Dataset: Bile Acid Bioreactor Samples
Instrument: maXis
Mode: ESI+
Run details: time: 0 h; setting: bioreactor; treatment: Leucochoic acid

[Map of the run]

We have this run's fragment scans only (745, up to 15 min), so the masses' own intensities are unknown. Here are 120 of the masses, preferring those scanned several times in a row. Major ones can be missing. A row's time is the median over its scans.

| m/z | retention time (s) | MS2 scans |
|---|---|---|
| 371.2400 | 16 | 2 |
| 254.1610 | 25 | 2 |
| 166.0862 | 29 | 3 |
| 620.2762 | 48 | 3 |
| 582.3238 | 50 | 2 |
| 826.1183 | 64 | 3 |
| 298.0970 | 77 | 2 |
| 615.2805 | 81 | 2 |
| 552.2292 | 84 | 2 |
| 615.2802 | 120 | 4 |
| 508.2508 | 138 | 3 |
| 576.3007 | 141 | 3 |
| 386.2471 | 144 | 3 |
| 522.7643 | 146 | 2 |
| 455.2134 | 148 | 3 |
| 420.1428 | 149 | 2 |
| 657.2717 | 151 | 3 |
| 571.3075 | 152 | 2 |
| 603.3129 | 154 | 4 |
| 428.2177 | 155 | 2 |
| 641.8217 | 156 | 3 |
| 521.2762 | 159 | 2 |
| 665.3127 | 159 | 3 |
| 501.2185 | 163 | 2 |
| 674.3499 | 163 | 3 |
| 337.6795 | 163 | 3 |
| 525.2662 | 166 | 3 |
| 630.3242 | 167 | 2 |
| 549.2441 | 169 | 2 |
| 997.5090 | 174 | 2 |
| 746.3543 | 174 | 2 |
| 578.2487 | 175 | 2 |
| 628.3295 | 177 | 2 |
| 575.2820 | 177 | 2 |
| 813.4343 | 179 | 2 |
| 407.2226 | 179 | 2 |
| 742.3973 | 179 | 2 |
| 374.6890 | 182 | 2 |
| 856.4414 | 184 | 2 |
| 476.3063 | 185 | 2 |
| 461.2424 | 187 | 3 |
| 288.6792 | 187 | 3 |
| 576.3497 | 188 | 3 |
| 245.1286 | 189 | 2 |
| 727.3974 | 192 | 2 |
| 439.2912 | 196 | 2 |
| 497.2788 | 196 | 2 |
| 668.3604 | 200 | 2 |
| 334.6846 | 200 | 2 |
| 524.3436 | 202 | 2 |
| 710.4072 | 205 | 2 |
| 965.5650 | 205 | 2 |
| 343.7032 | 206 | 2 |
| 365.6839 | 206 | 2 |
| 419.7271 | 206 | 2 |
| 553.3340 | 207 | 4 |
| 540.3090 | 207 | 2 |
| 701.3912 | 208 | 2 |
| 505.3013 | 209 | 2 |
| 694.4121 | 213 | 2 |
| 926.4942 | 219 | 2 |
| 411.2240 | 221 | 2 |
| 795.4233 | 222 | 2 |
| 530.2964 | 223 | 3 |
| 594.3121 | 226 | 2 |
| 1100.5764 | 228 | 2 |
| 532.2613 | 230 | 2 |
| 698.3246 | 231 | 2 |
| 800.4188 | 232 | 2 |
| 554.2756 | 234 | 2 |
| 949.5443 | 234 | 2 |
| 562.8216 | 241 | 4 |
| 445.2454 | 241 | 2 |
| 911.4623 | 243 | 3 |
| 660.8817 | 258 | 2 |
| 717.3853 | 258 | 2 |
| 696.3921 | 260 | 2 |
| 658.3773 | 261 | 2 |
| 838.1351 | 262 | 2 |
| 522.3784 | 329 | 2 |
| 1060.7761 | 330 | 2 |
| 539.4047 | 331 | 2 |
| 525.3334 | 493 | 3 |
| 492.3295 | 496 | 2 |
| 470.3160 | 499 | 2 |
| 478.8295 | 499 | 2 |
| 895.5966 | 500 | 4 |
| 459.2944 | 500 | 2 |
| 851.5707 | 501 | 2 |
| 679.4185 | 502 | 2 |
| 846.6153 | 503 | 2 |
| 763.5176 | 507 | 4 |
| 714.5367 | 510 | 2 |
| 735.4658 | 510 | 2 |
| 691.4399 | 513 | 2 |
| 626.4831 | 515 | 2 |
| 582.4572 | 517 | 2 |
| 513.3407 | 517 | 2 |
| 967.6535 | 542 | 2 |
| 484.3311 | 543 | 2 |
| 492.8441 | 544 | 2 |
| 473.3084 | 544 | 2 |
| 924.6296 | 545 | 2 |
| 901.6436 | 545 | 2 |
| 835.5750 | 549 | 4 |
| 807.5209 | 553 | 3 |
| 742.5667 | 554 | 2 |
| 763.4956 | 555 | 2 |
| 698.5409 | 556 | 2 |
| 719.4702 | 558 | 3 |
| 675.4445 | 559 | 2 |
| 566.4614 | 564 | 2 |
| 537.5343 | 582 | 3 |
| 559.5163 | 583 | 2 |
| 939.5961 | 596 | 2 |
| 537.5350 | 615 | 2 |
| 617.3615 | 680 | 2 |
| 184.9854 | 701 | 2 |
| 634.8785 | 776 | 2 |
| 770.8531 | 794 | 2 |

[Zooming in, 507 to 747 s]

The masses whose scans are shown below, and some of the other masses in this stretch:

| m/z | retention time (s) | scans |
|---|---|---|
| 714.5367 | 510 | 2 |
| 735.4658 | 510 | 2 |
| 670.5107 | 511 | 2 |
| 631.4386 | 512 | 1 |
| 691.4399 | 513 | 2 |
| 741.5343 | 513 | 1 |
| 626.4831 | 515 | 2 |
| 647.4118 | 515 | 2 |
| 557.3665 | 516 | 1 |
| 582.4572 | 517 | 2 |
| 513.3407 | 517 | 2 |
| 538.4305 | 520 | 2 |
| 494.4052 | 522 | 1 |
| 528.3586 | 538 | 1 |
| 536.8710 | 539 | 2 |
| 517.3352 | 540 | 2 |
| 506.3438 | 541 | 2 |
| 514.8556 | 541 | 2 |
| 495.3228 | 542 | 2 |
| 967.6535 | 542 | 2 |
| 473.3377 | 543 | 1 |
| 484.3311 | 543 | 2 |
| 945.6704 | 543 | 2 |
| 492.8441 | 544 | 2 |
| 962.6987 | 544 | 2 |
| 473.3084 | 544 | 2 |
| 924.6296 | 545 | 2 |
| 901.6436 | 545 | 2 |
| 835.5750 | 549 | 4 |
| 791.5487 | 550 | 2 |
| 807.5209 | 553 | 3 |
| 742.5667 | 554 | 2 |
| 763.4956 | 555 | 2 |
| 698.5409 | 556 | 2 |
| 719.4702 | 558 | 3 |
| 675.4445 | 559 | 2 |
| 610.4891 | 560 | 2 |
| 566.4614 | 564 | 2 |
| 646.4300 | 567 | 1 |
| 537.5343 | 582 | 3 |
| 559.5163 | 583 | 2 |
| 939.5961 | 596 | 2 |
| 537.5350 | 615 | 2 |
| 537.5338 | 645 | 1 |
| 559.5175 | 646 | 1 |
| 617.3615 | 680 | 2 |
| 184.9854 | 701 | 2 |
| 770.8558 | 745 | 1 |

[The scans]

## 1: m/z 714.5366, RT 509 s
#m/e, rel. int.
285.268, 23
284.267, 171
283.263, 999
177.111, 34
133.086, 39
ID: Likely CCCCCCCCCCCCCCCC(=O)OCCOCCOCCOCCOCCOCCOCCOCCOCCOCCO or a close isomer (C36H72O12, [M+NH4]+). Likely class: Fatty Acyls.
Peak formulas, by exact mass:
283.263 C18H35O2+

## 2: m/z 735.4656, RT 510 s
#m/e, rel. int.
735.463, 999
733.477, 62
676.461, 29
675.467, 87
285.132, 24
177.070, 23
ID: Elutes with scan 1, and together they fit one molecule, C36H72O12, as [M+NH4]+ there and [M+K]+ here. The ion is then C36H72KO12+.

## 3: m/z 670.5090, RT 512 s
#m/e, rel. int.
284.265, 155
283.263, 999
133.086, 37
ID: Likely CCCCCCCCCCCCCCCC(=O)OCCOCCOCCOCCOCCOCCOCCOCCOCCO or a close isomer (C34H68O11, [M+NH4]+).
Peak formulas, by exact mass:
283.263 C18H35O2+

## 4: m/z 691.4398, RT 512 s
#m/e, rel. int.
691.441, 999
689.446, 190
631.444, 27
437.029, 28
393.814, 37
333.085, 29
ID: Comes out with scan 3, and the two masses fit one molecule, C34H68O11, as [M+NH4]+ there and [M+K]+ here. So this ion is probably C34H68KO11+.

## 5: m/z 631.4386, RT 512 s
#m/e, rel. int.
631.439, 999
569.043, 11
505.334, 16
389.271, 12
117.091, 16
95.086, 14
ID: [M+Na]+ of C32H64O10; a weak lead is CCCCCCCCCCCCCCCC(=O)OCCOCCOCCOCCOCCOCCOCCOCCO or something close to it. This ion alone may not settle the call.
Peak formulas, by exact mass:
95.086 C7H11+
117.091 C6H13O2+
631.439 C32H64NaO10+ precursor

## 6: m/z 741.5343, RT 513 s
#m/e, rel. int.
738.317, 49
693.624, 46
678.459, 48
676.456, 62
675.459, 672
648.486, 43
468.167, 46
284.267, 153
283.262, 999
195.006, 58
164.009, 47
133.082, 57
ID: Ion C38H77O13+, likely [M+H]+ of C38H76O13; structure open.
Peak formulas, by exact mass:
283.262 C18H35O2+
Chance of each structure for C38H76O13 [M+H]+:
CCCCCCCCCCCCCCCC(=O)OCCOCCOCCOCCOCCOCCOCCOCCOCCOCCOCCO 0.41
other 0.59

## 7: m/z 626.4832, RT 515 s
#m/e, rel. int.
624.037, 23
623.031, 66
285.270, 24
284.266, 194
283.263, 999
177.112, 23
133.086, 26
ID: Elutes with scan 5, and together they fit one molecule, C32H64O10, as [M+Na]+ there and [M+NH4]+ here. [M+NH4]+ of C32H64O10; a weak lead is CCCCCCCCCCCCCCCC(=O)OCCOCCOCCOCCOCCOCCOCCOCCO or something close to it.
Peak formulas, by exact mass:
283.263 C18H35O2+

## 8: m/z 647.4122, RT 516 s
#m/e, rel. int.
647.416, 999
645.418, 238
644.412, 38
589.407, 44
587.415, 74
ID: Comes out with scan 5, and together they fit one molecule, C32H64O10, as [M+Na]+ there and [M+K]+ here. That would make the ion C32H64KO10+.

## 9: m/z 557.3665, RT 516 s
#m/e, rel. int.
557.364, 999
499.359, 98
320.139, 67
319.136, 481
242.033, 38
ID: Likely CCCCCCCCCCCCCCCC(=O)OCCOCCOCCOCCOCCOCC(=O)O or a close isomer (C28H54O9, [M+Na]+).

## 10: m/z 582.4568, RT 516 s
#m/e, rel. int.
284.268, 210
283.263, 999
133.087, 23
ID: Likely CCCCCCCCCCCCCCCC(=O)OCCOCCOCCOCCOCCOCCOCCO or a close isomer (C30H60O9, [M+NH4]+).
Peak formulas, by exact mass:
283.263 C18H35O2+

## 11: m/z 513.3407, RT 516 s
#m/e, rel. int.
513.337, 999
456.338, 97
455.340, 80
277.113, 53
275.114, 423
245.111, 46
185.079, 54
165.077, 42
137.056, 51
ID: Likely CCCCCCCCCCCCCCCC(=O)OCCOCCOCCOCCOCC(=O)O or a close isomer (C26H50O8, [M+Na]+). This scan alone may not settle the call.
Peak formulas, by exact mass:
137.056 C6H10NaO2+
165.077 C6H13O5+
275.114 C12H19O7+
455.340 C26H47O6+
513.337 C26H50NaO8+ precursor

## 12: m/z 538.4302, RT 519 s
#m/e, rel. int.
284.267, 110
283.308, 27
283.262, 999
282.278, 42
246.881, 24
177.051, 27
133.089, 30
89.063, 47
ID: Likely CCCCCCCCCCCCCCCC(=O)OCCOCCOCCOCCOCCOCCO or a close isomer (C28H56O8, [M+NH4]+). Likely class: Fatty Acyls.
Peak formulas, by exact mass:
282.278 C18H36NO+
283.262 C18H35O2+

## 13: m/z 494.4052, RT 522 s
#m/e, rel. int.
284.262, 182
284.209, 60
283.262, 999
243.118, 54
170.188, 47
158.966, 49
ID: Ion formula C26H56NO7+; adduct and structure open. Much of the strong signal is not assigned to this ion.

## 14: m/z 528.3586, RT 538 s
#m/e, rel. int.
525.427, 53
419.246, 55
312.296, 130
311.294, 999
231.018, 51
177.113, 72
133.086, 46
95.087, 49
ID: Tentative composition C25H54NO8S+.
Peak formulas, by exact mass:
95.087 C7H11+
133.086 C6H13O3+
177.113 C8H17O4+
231.018 C5H11O8S+
311.294 C20H39O2+
Chance of each structure for C25H50O8S [M+NH4]+:
CCCCCCCCCCCCCCCCCC(=O)OCCOCC(O)COCCS(=O)(=O)O (in silico) 0.15
other 0.85

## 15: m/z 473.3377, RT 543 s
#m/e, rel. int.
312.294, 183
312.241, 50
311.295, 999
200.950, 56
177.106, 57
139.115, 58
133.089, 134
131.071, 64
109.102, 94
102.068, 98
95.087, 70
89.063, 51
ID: Fragments with one fitting formula: 109.102 C8H13+, 95.087 C7H11+.

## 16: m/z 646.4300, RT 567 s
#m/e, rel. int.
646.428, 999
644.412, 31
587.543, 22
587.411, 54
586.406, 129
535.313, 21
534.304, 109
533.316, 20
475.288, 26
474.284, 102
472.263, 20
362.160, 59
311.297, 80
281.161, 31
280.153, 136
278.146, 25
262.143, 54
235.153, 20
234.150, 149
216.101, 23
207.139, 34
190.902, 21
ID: Formula candidates: C37H60NO8+, score 0.15. Precursor loses C2H4O2 to 586.406.

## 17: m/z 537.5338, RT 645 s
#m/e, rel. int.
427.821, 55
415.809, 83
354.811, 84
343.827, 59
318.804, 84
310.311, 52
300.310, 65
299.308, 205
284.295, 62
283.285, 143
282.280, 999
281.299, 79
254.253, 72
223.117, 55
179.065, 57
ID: [M+H]+ of C34H68N2O2; a weak lead is N-[2-(hexadecanoylamino)ethyl]hexadecanamide, CCCCCCCCCCCCCCCC(=O)NCCNC(=O)CCCCCCCCCCCCCCC or something close to it.
Peak formulas, by exact mass:
282.280 C18H36NO+
284.295 C18H38NO+
299.308 C18H39N2O+
310.311 C20H40NO+

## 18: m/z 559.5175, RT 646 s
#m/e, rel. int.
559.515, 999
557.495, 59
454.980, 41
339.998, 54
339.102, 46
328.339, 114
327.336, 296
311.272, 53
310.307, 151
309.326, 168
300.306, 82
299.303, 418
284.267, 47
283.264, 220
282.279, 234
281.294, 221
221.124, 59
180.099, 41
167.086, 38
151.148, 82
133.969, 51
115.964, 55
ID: Comes out with scan 17, and the two masses fit one molecule, C34H68N2O2, as [M+H]+ there and [M+Na]+ here. [M+Na]+ of C34H68N2O2; a weak lead is N-[2-(hexadecanoylamino)ethyl]hexadecanamide, CCCCCCCCCCCCCCCC(=O)NCCNC(=O)CCCCCCCCCCCCCCC or something close to it. This ion alone may not settle the call.
Peak formulas, by exact mass:
151.148 C11H19+
180.099 C8H15NNaO2+
221.124 C10H18N2NaO2+
281.294 C18H37N2+
282.279 C18H36NO+
283.264 C18H35O2+
299.303 C18H39N2O+
309.326 C20H41N2+
310.307 C20H40NO+
311.272 C18H35N2O2+
327.336 C20H43N2O+
559.515 C34H68N2NaO2+ precursor

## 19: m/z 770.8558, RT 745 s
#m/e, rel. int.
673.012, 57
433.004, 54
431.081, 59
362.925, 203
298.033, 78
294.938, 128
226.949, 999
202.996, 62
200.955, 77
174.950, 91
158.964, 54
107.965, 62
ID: Reads as salt cluster ion.

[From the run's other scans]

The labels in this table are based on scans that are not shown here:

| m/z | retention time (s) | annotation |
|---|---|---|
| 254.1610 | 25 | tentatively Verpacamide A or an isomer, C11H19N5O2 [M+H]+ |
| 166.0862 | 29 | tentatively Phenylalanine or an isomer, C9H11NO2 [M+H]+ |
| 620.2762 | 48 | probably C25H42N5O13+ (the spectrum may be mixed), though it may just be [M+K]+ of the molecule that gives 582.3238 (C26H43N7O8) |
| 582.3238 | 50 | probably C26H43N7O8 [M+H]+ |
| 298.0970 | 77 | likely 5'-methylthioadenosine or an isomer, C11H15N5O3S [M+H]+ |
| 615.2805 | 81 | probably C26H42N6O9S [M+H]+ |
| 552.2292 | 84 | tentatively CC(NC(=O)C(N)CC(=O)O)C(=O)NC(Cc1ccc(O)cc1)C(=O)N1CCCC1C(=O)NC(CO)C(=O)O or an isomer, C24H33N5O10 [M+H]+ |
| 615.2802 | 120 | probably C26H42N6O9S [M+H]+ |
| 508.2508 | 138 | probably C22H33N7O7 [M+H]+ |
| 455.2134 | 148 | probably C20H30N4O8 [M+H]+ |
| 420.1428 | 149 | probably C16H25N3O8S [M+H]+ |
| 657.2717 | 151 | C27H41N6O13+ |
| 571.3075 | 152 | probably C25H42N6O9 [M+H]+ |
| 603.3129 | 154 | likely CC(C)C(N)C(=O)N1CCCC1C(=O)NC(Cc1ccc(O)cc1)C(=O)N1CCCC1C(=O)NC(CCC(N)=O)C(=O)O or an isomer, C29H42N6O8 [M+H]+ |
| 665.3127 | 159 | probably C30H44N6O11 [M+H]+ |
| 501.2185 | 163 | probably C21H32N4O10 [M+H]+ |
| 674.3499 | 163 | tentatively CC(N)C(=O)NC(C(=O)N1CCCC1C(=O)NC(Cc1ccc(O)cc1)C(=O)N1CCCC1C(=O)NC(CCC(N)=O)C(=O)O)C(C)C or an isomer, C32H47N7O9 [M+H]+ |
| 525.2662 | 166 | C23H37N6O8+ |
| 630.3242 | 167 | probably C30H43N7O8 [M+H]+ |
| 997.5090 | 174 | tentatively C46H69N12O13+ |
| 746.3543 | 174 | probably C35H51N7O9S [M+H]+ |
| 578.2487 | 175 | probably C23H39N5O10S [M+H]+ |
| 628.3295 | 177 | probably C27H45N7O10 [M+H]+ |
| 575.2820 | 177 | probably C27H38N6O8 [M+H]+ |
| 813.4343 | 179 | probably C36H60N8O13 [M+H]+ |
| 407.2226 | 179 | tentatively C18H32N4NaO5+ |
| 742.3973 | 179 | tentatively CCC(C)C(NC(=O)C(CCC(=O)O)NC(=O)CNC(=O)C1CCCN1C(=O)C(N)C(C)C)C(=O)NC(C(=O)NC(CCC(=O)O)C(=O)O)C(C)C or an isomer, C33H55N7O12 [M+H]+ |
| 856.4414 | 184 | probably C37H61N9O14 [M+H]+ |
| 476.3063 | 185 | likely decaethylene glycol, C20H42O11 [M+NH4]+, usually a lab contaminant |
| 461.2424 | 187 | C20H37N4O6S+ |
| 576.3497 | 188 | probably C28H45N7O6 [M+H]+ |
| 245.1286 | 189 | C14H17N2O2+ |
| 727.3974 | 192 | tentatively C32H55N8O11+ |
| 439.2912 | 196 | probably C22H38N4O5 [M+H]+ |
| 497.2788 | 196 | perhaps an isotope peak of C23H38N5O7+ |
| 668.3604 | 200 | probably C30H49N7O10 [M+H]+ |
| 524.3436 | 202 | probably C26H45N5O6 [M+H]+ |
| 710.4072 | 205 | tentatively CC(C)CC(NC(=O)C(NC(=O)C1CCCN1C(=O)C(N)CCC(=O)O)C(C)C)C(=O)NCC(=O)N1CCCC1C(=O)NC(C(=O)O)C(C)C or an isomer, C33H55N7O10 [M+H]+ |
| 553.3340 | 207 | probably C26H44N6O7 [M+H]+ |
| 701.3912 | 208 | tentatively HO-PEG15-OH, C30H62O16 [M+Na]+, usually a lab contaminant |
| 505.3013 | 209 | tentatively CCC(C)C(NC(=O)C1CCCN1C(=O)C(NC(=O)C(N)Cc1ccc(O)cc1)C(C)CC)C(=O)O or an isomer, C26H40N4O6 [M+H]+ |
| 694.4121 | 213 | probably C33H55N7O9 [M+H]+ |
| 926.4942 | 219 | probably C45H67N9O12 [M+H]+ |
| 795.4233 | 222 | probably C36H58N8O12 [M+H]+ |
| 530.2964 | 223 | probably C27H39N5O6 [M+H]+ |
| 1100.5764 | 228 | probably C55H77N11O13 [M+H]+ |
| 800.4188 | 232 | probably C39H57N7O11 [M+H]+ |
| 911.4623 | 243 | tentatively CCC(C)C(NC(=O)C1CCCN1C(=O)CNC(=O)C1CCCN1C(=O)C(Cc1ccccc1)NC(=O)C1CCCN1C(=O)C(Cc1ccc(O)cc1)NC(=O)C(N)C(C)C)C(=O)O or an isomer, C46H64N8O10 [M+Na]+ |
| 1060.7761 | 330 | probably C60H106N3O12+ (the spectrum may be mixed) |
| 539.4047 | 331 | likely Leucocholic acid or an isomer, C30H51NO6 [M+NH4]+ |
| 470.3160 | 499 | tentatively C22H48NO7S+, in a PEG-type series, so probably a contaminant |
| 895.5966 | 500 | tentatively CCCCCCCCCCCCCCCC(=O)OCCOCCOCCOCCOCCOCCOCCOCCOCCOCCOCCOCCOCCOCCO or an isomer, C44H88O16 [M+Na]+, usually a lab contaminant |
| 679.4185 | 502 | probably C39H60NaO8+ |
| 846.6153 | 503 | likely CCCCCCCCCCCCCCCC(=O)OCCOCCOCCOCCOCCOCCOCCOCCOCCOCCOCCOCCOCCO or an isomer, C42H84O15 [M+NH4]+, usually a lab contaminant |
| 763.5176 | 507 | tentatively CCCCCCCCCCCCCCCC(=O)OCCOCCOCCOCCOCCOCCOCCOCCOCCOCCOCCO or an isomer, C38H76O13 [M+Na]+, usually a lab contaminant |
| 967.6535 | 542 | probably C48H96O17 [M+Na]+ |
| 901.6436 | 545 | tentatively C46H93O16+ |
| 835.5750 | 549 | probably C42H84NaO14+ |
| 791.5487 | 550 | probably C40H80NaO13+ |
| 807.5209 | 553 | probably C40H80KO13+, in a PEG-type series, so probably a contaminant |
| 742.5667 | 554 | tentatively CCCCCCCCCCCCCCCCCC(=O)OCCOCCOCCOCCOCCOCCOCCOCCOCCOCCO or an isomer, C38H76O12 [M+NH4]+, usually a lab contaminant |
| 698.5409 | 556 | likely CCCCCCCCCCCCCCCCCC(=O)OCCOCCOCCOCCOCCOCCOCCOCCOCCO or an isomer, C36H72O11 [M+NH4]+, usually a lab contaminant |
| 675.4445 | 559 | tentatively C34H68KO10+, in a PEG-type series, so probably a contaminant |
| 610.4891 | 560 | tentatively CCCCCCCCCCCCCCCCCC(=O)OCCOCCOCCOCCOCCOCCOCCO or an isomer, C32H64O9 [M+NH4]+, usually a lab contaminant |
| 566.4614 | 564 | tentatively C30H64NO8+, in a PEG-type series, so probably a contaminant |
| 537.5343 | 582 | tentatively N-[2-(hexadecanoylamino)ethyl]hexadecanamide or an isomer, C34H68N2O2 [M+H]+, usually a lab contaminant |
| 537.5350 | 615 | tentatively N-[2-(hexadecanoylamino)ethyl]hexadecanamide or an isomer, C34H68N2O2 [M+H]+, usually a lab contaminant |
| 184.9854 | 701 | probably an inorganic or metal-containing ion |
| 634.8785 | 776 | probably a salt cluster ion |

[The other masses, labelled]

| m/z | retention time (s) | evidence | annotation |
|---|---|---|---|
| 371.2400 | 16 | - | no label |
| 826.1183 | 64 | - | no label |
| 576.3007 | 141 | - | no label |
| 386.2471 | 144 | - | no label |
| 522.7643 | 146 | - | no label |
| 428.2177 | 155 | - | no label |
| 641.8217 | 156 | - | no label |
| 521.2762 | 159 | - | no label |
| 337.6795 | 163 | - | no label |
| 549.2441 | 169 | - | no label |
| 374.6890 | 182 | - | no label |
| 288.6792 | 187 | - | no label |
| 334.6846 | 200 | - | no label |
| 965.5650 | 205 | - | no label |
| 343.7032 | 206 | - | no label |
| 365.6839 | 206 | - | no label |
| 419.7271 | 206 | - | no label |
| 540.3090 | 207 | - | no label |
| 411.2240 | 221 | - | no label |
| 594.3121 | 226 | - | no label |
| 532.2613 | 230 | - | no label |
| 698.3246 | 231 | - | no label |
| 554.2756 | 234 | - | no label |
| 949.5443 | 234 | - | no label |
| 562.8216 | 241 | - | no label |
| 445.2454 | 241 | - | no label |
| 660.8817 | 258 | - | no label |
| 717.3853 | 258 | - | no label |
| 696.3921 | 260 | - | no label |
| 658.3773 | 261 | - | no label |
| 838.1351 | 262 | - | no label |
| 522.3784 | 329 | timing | probably [M+H]+ of the molecule that gives 539.4047 (likely Leucocholic acid or an isomer) |
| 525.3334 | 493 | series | likely a PEG-type polymer or detergent, in a series with steps of C2H4O |
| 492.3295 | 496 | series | likely a PEG-type polymer or detergent, in a series with steps of C2H4O |
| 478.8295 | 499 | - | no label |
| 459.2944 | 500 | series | likely a PEG-type polymer or detergent, in a series with steps of C2H4O |
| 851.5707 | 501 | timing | probably [M+Na]+ of the molecule that gives 846.6153 (C42H84O15), usually a lab contaminant |
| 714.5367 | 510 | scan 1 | likely CCCCCCCCCCCCCCCC(=O)OCCOCCOCCOCCOCCOCCOCCOCCOCCOCCO or an isomer, C36H72O12 [M+NH4]+, usually a lab contaminant |
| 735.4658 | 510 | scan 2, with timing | probably [M+K]+ of the molecule that gives 714.5367 (C36H72O12), usually a lab contaminant |
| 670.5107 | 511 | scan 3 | likely CCCCCCCCCCCCCCCC(=O)OCCOCCOCCOCCOCCOCCOCCOCCOCCO or an isomer, C34H68O11 [M+NH4]+, usually a lab contaminant |
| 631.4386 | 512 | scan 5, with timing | probably [M+Na]+ of the molecule that gives 626.4831 (C32H64O10), usually a lab contaminant |
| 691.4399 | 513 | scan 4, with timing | probably [M+K]+ of the molecule that gives 670.5107 (C34H68O11), usually a lab contaminant |
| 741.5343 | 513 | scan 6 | probably C38H76O13 [M+H]+ |
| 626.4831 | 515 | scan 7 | tentatively CCCCCCCCCCCCCCCC(=O)OCCOCCOCCOCCOCCOCCOCCOCCO or an isomer, C32H64O10 [M+NH4]+, usually a lab contaminant |
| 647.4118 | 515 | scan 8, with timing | probably [M+K]+ of the molecule that gives 626.4831 (C32H64O10), usually a lab contaminant |
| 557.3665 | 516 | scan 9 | likely CCCCCCCCCCCCCCCC(=O)OCCOCCOCCOCCOCCOCC(=O)O or an isomer, C28H54O9 [M+Na]+, usually a lab contaminant |
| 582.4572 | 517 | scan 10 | likely CCCCCCCCCCCCCCCC(=O)OCCOCCOCCOCCOCCOCCOCCO or an isomer, C30H60O9 [M+NH4]+, usually a lab contaminant |
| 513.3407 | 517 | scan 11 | likely CCCCCCCCCCCCCCCC(=O)OCCOCCOCCOCCOCC(=O)O or an isomer, C26H50O8 [M+Na]+, usually a lab contaminant |
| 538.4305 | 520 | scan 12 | likely CCCCCCCCCCCCCCCC(=O)OCCOCCOCCOCCOCCOCCO or an isomer, C28H56O8 [M+NH4]+, usually a lab contaminant |
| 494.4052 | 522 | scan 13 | probably C26H56NO7+ (the spectrum may be mixed), in a PEG-type series, so probably a contaminant |
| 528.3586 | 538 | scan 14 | tentatively C25H54NO8S+ |
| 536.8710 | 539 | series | likely a PEG-type polymer or detergent, in a series with steps of C2H4O |
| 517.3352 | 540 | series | likely a PEG-type polymer or detergent, in a series with steps of C2H4O |
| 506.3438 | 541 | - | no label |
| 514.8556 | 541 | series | likely a PEG-type polymer or detergent, in a series with steps of C2H4O |
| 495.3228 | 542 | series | likely a PEG-type polymer or detergent, in a series with steps of C2H4O |
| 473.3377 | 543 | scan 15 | no label |
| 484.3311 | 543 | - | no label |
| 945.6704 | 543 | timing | probably [M+H]+ of the molecule that gives 967.6535 (C48H96O17) |
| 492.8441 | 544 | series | likely a PEG-type polymer or detergent, in a series with steps of C2H4O |
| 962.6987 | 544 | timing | probably [M+NH4]+ of the molecule that gives 967.6535 (C48H96O17) |
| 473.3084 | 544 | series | likely a PEG-type polymer or detergent, in a series with steps of C2H4O |
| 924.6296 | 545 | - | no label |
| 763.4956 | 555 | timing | probably [M+K]+ of the molecule that gives 742.5667 (C38H76O12), usually a lab contaminant |
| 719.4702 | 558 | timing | probably [M+K]+ of the molecule that gives 698.5409 (C36H72O11), usually a lab contaminant |
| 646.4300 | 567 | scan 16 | no label |
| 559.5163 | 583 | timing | probably [M+Na]+ of the molecule that gives 537.5343 (tentatively N-[2-(hexadecanoylamino)ethyl]hexadecanamide or an isomer), usually a lab contaminant |
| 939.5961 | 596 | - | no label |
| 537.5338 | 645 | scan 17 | tentatively N-[2-(hexadecanoylamino)ethyl]hexadecanamide or an isomer, C34H68N2O2 [M+H]+, usually a lab contaminant |
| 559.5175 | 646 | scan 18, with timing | probably [M+Na]+ of the molecule that gives 537.5338 (tentatively N-[2-(hexadecanoylamino)ethyl]hexadecanamide or an isomer), usually a lab contaminant |
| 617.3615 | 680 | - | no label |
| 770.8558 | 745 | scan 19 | probably a salt cluster ion |
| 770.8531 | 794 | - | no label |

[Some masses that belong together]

- At 331 s, 2 masses probably come from one molecule, likely Leucocholic acid or an isomer (C30H51NO6): 539.4047 [M+NH4]+ and 522.3784 [M+H]+.
- At 503 s, 2 masses probably come from one molecule, likely CCCCCCCCCCCCCCCC(=O)OCCOCCOCCOCCOCCOCCOCCOCCOCCOCCOCCOCCOCCO or an isomer (C42H84O15), usually a lab contaminant: 846.6153 [M+NH4]+ and 851.5707 [M+Na]+.
- At 510 s, 2 masses probably come from one molecule, likely CCCCCCCCCCCCCCCC(=O)OCCOCCOCCOCCOCCOCCOCCOCCOCCOCCO or an isomer (C36H72O12), usually a lab contaminant: 714.5367 [M+NH4]+ and 735.4658 [M+K]+.
- At 511 s, 2 masses probably come from one molecule, likely CCCCCCCCCCCCCCCC(=O)OCCOCCOCCOCCOCCOCCOCCOCCOCCO or an isomer (C34H68O11), usually a lab contaminant: 670.5107 [M+NH4]+ and 691.4399 [M+K]+.
- At 515 s, 3 masses probably come from one molecule, tentatively CCCCCCCCCCCCCCCC(=O)OCCOCCOCCOCCOCCOCCOCCOCCO or an isomer (C32H64O10), usually a lab contaminant: 626.4831 [M+NH4]+, 631.4386 [M+Na]+ and 647.4118 [M+K]+.
- At 542 s, 3 masses probably come from one molecule, C48H96O17: 967.6535 [M+Na]+, 945.6704 [M+H]+ and 962.6987 [M+NH4]+.
- At 554 s, 2 masses probably come from one molecule, tentatively CCCCCCCCCCCCCCCCCC(=O)OCCOCCOCCOCCOCCOCCOCCOCCOCCOCCO or an isomer (C38H76O12), usually a lab contaminant: 742.5667 [M+NH4]+ and 763.4956 [M+K]+.
- At 556 s, 2 masses probably come from one molecule, likely CCCCCCCCCCCCCCCCCC(=O)OCCOCCOCCOCCOCCOCCOCCOCCOCCO or an isomer (C36H72O11), usually a lab contaminant: 698.5409 [M+NH4]+ and 719.4702 [M+K]+.
- At 582 s, 2 masses probably come from one molecule, tentatively N-[2-(hexadecanoylamino)ethyl]hexadecanamide or an isomer (C34H68N2O2), usually a lab contaminant: 537.5343 [M+H]+ and 559.5163 [M+Na]+.
- At 645 s, 2 masses probably come from one molecule, tentatively N-[2-(hexadecanoylamino)ethyl]hexadecanamide or an isomer (C34H68N2O2), usually a lab contaminant: 537.5338 [M+H]+ and 559.5175 [M+Na]+.